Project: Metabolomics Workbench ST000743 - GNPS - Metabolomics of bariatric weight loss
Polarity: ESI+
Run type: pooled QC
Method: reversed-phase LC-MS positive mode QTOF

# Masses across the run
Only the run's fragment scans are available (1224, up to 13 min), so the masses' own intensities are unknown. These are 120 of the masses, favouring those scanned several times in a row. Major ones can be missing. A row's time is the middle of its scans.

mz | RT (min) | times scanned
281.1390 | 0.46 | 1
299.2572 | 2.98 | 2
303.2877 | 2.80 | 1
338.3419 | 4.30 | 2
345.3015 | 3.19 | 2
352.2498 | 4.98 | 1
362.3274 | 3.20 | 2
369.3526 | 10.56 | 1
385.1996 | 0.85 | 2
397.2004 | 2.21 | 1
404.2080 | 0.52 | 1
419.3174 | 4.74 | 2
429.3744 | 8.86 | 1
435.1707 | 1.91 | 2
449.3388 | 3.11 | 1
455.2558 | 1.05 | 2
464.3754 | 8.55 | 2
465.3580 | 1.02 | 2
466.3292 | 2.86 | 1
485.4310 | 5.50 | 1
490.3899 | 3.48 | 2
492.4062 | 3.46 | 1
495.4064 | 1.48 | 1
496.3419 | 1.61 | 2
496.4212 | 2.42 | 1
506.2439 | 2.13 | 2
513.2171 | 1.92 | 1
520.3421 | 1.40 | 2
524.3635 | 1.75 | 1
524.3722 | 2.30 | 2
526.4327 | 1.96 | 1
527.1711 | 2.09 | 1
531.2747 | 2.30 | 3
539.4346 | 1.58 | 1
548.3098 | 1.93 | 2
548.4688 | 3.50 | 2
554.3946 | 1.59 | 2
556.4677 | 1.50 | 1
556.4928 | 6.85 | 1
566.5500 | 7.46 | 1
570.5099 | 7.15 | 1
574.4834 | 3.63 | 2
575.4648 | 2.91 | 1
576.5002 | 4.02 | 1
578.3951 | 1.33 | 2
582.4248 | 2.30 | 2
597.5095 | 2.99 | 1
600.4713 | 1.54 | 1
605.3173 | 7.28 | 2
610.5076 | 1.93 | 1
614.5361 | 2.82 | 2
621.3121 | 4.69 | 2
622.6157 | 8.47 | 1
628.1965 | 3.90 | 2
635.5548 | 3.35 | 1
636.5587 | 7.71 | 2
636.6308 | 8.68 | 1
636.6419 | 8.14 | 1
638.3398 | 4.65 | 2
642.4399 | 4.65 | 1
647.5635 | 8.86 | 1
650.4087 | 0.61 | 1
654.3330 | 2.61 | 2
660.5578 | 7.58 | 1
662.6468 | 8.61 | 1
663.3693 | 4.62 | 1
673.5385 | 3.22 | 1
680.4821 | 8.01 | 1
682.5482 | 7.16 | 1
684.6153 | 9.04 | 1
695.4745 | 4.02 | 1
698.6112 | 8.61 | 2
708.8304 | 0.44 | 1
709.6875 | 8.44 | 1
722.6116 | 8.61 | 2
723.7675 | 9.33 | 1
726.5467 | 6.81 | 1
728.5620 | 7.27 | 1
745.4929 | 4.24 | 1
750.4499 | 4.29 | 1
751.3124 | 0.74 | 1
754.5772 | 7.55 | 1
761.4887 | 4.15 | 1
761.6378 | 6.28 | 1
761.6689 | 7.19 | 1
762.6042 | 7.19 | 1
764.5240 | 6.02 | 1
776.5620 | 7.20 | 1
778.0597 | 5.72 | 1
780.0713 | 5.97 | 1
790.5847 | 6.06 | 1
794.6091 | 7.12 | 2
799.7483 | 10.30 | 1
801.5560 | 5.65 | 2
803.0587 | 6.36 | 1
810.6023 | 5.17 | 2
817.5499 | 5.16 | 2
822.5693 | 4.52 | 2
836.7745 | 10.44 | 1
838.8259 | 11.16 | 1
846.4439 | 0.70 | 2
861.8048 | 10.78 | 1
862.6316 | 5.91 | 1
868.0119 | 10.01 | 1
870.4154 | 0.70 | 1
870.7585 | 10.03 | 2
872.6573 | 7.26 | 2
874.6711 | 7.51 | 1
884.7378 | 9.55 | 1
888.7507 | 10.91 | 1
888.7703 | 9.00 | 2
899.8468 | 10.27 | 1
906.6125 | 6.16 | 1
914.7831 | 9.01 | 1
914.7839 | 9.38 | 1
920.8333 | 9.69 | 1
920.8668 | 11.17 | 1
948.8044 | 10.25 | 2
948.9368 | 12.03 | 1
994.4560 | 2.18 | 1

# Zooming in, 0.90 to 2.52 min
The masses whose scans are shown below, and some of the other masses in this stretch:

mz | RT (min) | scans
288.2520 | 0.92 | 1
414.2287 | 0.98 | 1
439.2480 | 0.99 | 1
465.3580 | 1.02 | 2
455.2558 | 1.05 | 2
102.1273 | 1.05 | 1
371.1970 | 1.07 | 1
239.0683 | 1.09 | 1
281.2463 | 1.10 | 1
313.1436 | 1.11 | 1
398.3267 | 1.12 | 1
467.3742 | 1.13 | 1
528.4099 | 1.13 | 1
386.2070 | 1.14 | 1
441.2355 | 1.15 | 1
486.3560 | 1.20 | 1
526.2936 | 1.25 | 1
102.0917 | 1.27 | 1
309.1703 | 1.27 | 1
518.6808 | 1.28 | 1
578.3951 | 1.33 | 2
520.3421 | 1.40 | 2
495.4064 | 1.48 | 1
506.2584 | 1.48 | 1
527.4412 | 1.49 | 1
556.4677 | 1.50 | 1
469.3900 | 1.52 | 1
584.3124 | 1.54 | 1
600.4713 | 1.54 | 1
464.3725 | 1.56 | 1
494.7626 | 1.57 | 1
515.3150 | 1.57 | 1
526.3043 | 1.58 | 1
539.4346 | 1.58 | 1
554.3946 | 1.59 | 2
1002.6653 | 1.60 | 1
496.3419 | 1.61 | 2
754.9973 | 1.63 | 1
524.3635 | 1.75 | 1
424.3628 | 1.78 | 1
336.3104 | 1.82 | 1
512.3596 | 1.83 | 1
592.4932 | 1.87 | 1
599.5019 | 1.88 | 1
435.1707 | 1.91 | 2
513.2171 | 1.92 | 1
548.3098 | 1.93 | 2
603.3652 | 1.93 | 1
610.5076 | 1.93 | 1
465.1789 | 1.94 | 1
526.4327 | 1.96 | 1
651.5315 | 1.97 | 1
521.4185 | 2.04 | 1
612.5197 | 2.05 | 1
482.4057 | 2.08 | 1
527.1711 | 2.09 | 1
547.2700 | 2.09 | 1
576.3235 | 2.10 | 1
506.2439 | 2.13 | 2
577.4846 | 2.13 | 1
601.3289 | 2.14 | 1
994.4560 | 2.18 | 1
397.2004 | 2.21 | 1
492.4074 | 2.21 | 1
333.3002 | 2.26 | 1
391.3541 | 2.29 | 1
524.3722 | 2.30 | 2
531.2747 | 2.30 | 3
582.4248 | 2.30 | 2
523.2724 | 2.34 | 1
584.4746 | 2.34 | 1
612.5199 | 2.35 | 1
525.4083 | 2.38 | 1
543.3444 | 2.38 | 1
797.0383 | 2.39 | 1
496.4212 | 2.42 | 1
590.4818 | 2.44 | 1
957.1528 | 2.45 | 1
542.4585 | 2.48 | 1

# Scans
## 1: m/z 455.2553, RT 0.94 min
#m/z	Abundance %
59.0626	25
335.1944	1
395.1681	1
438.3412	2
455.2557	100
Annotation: Ion formula C26H35N2O5+; adduct and structure open. Another ion of the same compound would help confirm this.

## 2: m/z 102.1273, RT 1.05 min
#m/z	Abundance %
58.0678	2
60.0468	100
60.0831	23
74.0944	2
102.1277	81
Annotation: Tentative composition C6H16N+.

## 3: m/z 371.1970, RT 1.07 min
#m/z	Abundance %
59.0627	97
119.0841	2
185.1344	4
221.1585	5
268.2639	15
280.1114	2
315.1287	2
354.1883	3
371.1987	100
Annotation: Tentative composition C21H27N2O4+. Another ion of the same compound would help confirm this. Much of the strong signal is not assigned to this ion.

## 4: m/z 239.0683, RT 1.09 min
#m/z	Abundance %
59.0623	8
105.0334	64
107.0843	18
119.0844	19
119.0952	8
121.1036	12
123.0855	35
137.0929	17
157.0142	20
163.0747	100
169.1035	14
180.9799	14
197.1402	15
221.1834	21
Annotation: [M+Na]+ of C13H12O3; a weak lead is 2-(naphthalen-2-yloxy)propanoic acid, CC(Oc1ccc2ccccc2c1)C(=O)O or something close to it.

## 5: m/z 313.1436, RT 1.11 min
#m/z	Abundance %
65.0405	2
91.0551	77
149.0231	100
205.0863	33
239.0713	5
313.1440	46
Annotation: Likely Benzyl butyl phthalate, CCCCOC(=O)c1ccccc1C(=O)OCc1ccccc1 or a close isomer (C19H20O4, [M+H]+). Confidence 0.81. Class: Benzene and substituted derivatives.
Fragment ions:
m/z 313.1440 C19H21O4+ precursor
m/z 239.0713 C15H11O3+ (C4H10O lost)
m/z 205.0863 C12H13O3+ (C7H8O lost)
m/z 149.0231 C8H5O3+ (C11H16O lost)
m/z 91.0551 C7H7+
Possible structures for C19H20O4 [M+H]+ (probability):
Benzyl butyl phthalate, CCCCOC(=O)c1ccccc1C(=O)OCc1ccccc1, p=0.45
other, p=0.55

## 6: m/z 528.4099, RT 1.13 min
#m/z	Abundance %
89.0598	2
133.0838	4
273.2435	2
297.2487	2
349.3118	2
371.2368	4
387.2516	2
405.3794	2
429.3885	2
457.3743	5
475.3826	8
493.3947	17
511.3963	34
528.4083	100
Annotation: Tentative composition C26H58NO9+.

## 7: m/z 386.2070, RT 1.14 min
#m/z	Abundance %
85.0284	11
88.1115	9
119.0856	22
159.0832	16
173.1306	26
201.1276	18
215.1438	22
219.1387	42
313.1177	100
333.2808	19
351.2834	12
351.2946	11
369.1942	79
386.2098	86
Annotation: Small ions: 119.0856 C9H11+, 88.1115 C5H14N+, 85.0284 C4H5O2+. Formula: undetermined. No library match.

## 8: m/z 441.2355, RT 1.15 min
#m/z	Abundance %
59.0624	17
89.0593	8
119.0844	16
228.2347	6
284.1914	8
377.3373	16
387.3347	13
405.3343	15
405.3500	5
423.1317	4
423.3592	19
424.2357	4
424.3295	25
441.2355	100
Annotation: Small ions: 89.0593 C4H9O2+. Formula: undetermined. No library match.

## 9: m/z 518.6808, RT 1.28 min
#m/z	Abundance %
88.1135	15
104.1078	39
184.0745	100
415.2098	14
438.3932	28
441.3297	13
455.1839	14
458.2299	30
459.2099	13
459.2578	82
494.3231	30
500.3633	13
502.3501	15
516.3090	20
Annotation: Small ions: 104.1078 C5H14NO+. Formula: undetermined. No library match.

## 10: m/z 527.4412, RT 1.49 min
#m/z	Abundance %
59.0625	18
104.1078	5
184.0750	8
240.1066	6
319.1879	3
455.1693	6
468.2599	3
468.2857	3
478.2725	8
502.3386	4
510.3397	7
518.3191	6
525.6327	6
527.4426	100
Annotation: Small ions: 104.1078 C5H14NO+. Formula: undetermined. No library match.

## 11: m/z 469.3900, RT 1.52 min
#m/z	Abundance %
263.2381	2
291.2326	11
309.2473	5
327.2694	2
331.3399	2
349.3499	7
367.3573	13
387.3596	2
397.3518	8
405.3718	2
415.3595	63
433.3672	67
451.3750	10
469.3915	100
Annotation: Precursor loses H2O to 451.3750, 2 H2O to 433.3672. Formula: undetermined. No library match.

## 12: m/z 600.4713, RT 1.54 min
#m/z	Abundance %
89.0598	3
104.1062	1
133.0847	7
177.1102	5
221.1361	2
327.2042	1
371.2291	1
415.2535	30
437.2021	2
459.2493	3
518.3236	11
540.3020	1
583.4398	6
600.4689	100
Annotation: [M+NH4]+ of C30H62O10; a weak lead is Polidocanol, CCCCCCCCCCCCOCCOCCOCCOCCOCCOCCOCCOCCOCCO or something close to it. Confidence 0.66. Class: Organooxygen compounds.
Fragment ions:
m/z 600.4689 C30H66NO10+ precursor
m/z 583.4398 C30H63O10+ (NH3 lost)
m/z 415.2535 C18H39O10+ (C12H27N lost)
m/z 371.2291 C16H35O9+
m/z 89.0598 C4H9O2+

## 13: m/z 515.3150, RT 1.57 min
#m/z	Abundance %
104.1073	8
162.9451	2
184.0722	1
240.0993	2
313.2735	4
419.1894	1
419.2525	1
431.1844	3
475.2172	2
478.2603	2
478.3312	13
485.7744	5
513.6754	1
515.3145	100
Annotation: Small ions: 104.1073 C5H14NO+. Formula: undetermined. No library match.

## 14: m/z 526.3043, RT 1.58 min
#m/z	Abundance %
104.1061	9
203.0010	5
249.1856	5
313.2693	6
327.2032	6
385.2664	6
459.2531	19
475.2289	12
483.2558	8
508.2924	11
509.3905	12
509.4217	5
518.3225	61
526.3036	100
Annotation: Precursor loses H2O to 508.2924. Small ions: 104.1061 C5H14NO+. Formula: undetermined. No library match.

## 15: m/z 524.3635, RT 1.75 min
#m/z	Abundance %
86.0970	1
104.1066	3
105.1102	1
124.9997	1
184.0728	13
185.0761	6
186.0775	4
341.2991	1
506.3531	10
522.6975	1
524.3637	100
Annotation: Ion formula C26H53NO7P+; adduct and structure open. What was isolated is the M+2 isotope of that ion.

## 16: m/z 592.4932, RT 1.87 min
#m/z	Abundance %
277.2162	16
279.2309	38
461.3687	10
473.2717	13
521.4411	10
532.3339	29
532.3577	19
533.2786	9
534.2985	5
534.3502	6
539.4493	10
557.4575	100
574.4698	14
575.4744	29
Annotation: Tentative composition C36H66NO5+. A better scan would help confirm this. Confidence 0.65.
Fragment ions:
m/z 557.4575 C36H61O4+ (H2O + NH3 lost)
m/z 521.4411 C32H59NO4+•
m/z 279.2309 C18H31O2+
m/z 277.2162 C18H29O2+

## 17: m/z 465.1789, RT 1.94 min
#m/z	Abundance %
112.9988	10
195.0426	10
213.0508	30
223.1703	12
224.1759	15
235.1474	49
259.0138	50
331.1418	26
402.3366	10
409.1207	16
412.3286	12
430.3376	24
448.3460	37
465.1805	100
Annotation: Formula: undetermined. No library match.

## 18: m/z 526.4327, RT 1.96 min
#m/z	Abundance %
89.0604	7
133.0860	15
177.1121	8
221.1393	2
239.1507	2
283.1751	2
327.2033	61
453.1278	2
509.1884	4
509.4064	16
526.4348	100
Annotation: Likely formula C27H56O8 ([M+NH4]+, ion C27H60NO8+).

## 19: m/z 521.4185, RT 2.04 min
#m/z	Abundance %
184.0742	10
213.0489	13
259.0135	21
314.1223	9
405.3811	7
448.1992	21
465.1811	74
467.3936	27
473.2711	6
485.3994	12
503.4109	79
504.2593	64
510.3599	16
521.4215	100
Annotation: Tentative composition C32H57O5+.

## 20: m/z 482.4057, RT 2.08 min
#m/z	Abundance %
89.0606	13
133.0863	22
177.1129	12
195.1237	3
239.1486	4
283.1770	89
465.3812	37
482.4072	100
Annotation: Likely formula C25H52O7 ([M+NH4]+, ion C25H56NO7+).

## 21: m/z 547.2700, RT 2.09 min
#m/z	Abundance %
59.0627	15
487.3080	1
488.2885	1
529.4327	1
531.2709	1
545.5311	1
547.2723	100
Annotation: Tentative composition C25H45N2O7P2+. Another ion of the same compound would help confirm this.

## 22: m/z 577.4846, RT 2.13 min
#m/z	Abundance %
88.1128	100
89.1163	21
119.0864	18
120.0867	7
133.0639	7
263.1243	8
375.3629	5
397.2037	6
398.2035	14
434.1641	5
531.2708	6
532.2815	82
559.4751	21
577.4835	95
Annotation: Tentative composition C36H65O5+. A better scan would help confirm this.

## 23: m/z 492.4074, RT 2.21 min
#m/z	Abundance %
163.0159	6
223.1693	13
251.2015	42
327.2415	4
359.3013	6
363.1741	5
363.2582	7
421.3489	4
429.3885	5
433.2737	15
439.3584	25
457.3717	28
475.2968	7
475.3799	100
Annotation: Likely formula C30H50O4 ([M+NH4]+, ion C30H54NO4+). Confidence 0.75.
Fragment ions:
m/z 475.3799 C30H51O4+ (NH3 lost)
m/z 439.3584 C30H47O2+ (2 H2O + NH3 lost)
m/z 251.2015 C16H27O2+
m/z 223.1693 C14H23O2+

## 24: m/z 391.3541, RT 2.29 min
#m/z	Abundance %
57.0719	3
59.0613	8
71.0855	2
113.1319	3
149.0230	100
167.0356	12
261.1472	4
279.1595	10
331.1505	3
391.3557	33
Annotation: Ion formula C21H47N2O4+; adduct and structure open. Another ion of the same compound would help confirm this.

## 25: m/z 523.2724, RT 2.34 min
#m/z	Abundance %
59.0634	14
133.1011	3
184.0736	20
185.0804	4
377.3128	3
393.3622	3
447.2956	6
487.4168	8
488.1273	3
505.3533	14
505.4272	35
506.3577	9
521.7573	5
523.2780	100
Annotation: Small ions: 133.1011 C10H13+. Formula: undetermined. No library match.

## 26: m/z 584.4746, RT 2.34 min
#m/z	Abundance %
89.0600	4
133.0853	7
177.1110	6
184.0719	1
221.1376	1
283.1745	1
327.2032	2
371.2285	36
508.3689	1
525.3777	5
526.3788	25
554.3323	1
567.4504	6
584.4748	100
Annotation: [M+NH4]+ of C30H62O9; a weak lead is CCCCCCCCCCCCCCOCCOCCOCCOCCOCCOCCOCCOCCO or something close to it. Confidence 0.51. Class: Organooxygen compounds.
Fragment ions:
m/z 584.4748 C30H66NO9+ precursor
m/z 371.2285 C16H35O9+
m/z 327.2032 C14H31O8+
m/z 177.1110 C8H17O4+
m/z 133.0853 C6H13O3+
m/z 89.0600 C4H9O2+
Possible structures for C30H62O9 [M+NH4]+ (probability):
CCCCCCCCCCCCCCOCCOCCOCCOCCOCCOCCOCCOCCO, p=0.39
CCCCCCCCCCCCC(C)OCCOCCOCCOCCOCCOCCOCCOCCO (in silico), p=0.05
other, p=0.56

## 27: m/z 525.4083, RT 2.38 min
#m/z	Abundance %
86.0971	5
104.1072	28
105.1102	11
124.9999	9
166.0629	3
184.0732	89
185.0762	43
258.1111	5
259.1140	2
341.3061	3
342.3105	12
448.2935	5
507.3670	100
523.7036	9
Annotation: Small ions: 104.1072 C5H14NO+, 86.0971 C5H12N+. Formula: undetermined. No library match.

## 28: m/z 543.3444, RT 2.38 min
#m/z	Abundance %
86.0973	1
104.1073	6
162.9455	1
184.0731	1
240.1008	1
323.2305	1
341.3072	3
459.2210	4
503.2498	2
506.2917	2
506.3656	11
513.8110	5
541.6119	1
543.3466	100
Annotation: Small ions: 104.1073 C5H14NO+, 86.0973 C5H12N+. Formula: undetermined. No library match.

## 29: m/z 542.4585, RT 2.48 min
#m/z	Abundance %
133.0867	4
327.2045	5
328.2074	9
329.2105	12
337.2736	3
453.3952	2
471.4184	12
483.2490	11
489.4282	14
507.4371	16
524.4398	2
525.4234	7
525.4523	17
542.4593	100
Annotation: Small ions: 133.0867 C6H13O3+. Formula: undetermined. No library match.

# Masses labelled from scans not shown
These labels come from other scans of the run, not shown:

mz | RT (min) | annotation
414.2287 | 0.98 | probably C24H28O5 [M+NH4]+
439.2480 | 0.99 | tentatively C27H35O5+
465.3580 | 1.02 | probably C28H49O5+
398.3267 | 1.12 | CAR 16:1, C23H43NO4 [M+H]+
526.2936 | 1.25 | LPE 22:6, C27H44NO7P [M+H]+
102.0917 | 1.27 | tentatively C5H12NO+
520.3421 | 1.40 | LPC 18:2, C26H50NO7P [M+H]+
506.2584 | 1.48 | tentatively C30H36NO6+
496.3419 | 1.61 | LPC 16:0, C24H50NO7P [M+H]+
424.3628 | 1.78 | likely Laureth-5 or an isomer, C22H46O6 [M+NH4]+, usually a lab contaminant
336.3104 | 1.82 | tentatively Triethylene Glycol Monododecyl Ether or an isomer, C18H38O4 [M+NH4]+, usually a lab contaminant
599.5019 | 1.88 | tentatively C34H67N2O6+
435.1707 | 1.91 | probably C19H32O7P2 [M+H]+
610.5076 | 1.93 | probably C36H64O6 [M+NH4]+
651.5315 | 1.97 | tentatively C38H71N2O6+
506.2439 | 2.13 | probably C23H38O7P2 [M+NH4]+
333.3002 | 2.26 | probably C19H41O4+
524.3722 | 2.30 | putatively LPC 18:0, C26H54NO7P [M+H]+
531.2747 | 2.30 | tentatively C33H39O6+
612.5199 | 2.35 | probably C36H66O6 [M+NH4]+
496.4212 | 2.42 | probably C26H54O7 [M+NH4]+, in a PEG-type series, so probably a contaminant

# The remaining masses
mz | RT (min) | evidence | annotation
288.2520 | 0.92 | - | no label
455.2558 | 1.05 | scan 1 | probably C26H35N2O5+
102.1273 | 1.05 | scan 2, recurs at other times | tentatively C6H16N+ (perhaps background, or a peak's tail)
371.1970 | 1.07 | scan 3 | tentatively C21H27N2O4+ (the spectrum may be mixed)
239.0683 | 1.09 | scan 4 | tentatively 2-(naphthalen-2-yloxy)propanoic acid or an isomer, C13H12O3 [M+Na]+
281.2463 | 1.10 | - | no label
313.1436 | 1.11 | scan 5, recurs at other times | likely Benzyl butyl phthalate or an isomer, C19H20O4 [M+H]+, usually a lab contaminant (perhaps background, or a peak's tail)
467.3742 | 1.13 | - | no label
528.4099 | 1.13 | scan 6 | tentatively C26H58NO9+
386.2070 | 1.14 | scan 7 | no label
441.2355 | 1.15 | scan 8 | no label
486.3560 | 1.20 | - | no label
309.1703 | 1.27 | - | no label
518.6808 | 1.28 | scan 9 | no label
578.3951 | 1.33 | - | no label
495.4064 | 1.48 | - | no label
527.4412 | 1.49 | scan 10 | no label
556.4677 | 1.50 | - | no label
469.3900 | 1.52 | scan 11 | no label
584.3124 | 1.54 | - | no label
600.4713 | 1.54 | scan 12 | tentatively Polidocanol or an isomer, C30H62O10 [M+NH4]+, usually a lab contaminant
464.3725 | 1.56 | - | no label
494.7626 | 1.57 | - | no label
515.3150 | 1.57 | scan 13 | no label
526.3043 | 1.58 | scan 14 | no label
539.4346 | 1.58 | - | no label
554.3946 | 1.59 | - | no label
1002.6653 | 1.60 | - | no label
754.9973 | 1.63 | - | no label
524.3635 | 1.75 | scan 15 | perhaps an isotope peak of C26H53NO7P+
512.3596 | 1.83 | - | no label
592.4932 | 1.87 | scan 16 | tentatively C36H66NO5+
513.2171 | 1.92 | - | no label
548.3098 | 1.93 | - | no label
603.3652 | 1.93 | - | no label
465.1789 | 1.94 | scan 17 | no label
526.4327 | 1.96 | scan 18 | probably C27H56O8 [M+NH4]+, in a PEG-type series, so probably a contaminant
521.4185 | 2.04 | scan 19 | tentatively C32H57O5+
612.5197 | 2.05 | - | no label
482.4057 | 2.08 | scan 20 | probably C25H52O7 [M+NH4]+, in a PEG-type series, so probably a contaminant
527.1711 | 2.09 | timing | probably [M+K]+ of the molecule that gives 506.2439 (C23H38O7P2)
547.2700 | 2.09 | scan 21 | tentatively C25H45N2O7P2+
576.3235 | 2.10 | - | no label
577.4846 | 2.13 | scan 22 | tentatively C36H65O5+
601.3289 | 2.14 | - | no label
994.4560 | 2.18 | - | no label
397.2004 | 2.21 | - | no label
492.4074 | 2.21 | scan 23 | probably C30H50O4 [M+NH4]+
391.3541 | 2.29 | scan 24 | probably C21H47N2O4+
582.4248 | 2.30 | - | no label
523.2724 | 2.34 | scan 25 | no label
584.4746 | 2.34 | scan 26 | tentatively CCCCCCCCCCCCCCOCCOCCOCCOCCOCCOCCOCCOCCO or an isomer, C30H62O9 [M+NH4]+, usually a lab contaminant
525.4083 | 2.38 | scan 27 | no label
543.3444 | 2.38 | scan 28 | no label
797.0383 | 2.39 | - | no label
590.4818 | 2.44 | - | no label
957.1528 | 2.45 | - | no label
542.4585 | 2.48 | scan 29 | no label

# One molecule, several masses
- At 2.13 min, 2 masses probably come from one molecule, C23H38O7P2: 506.2439 [M+NH4]+ and 527.1711 [M+K]+.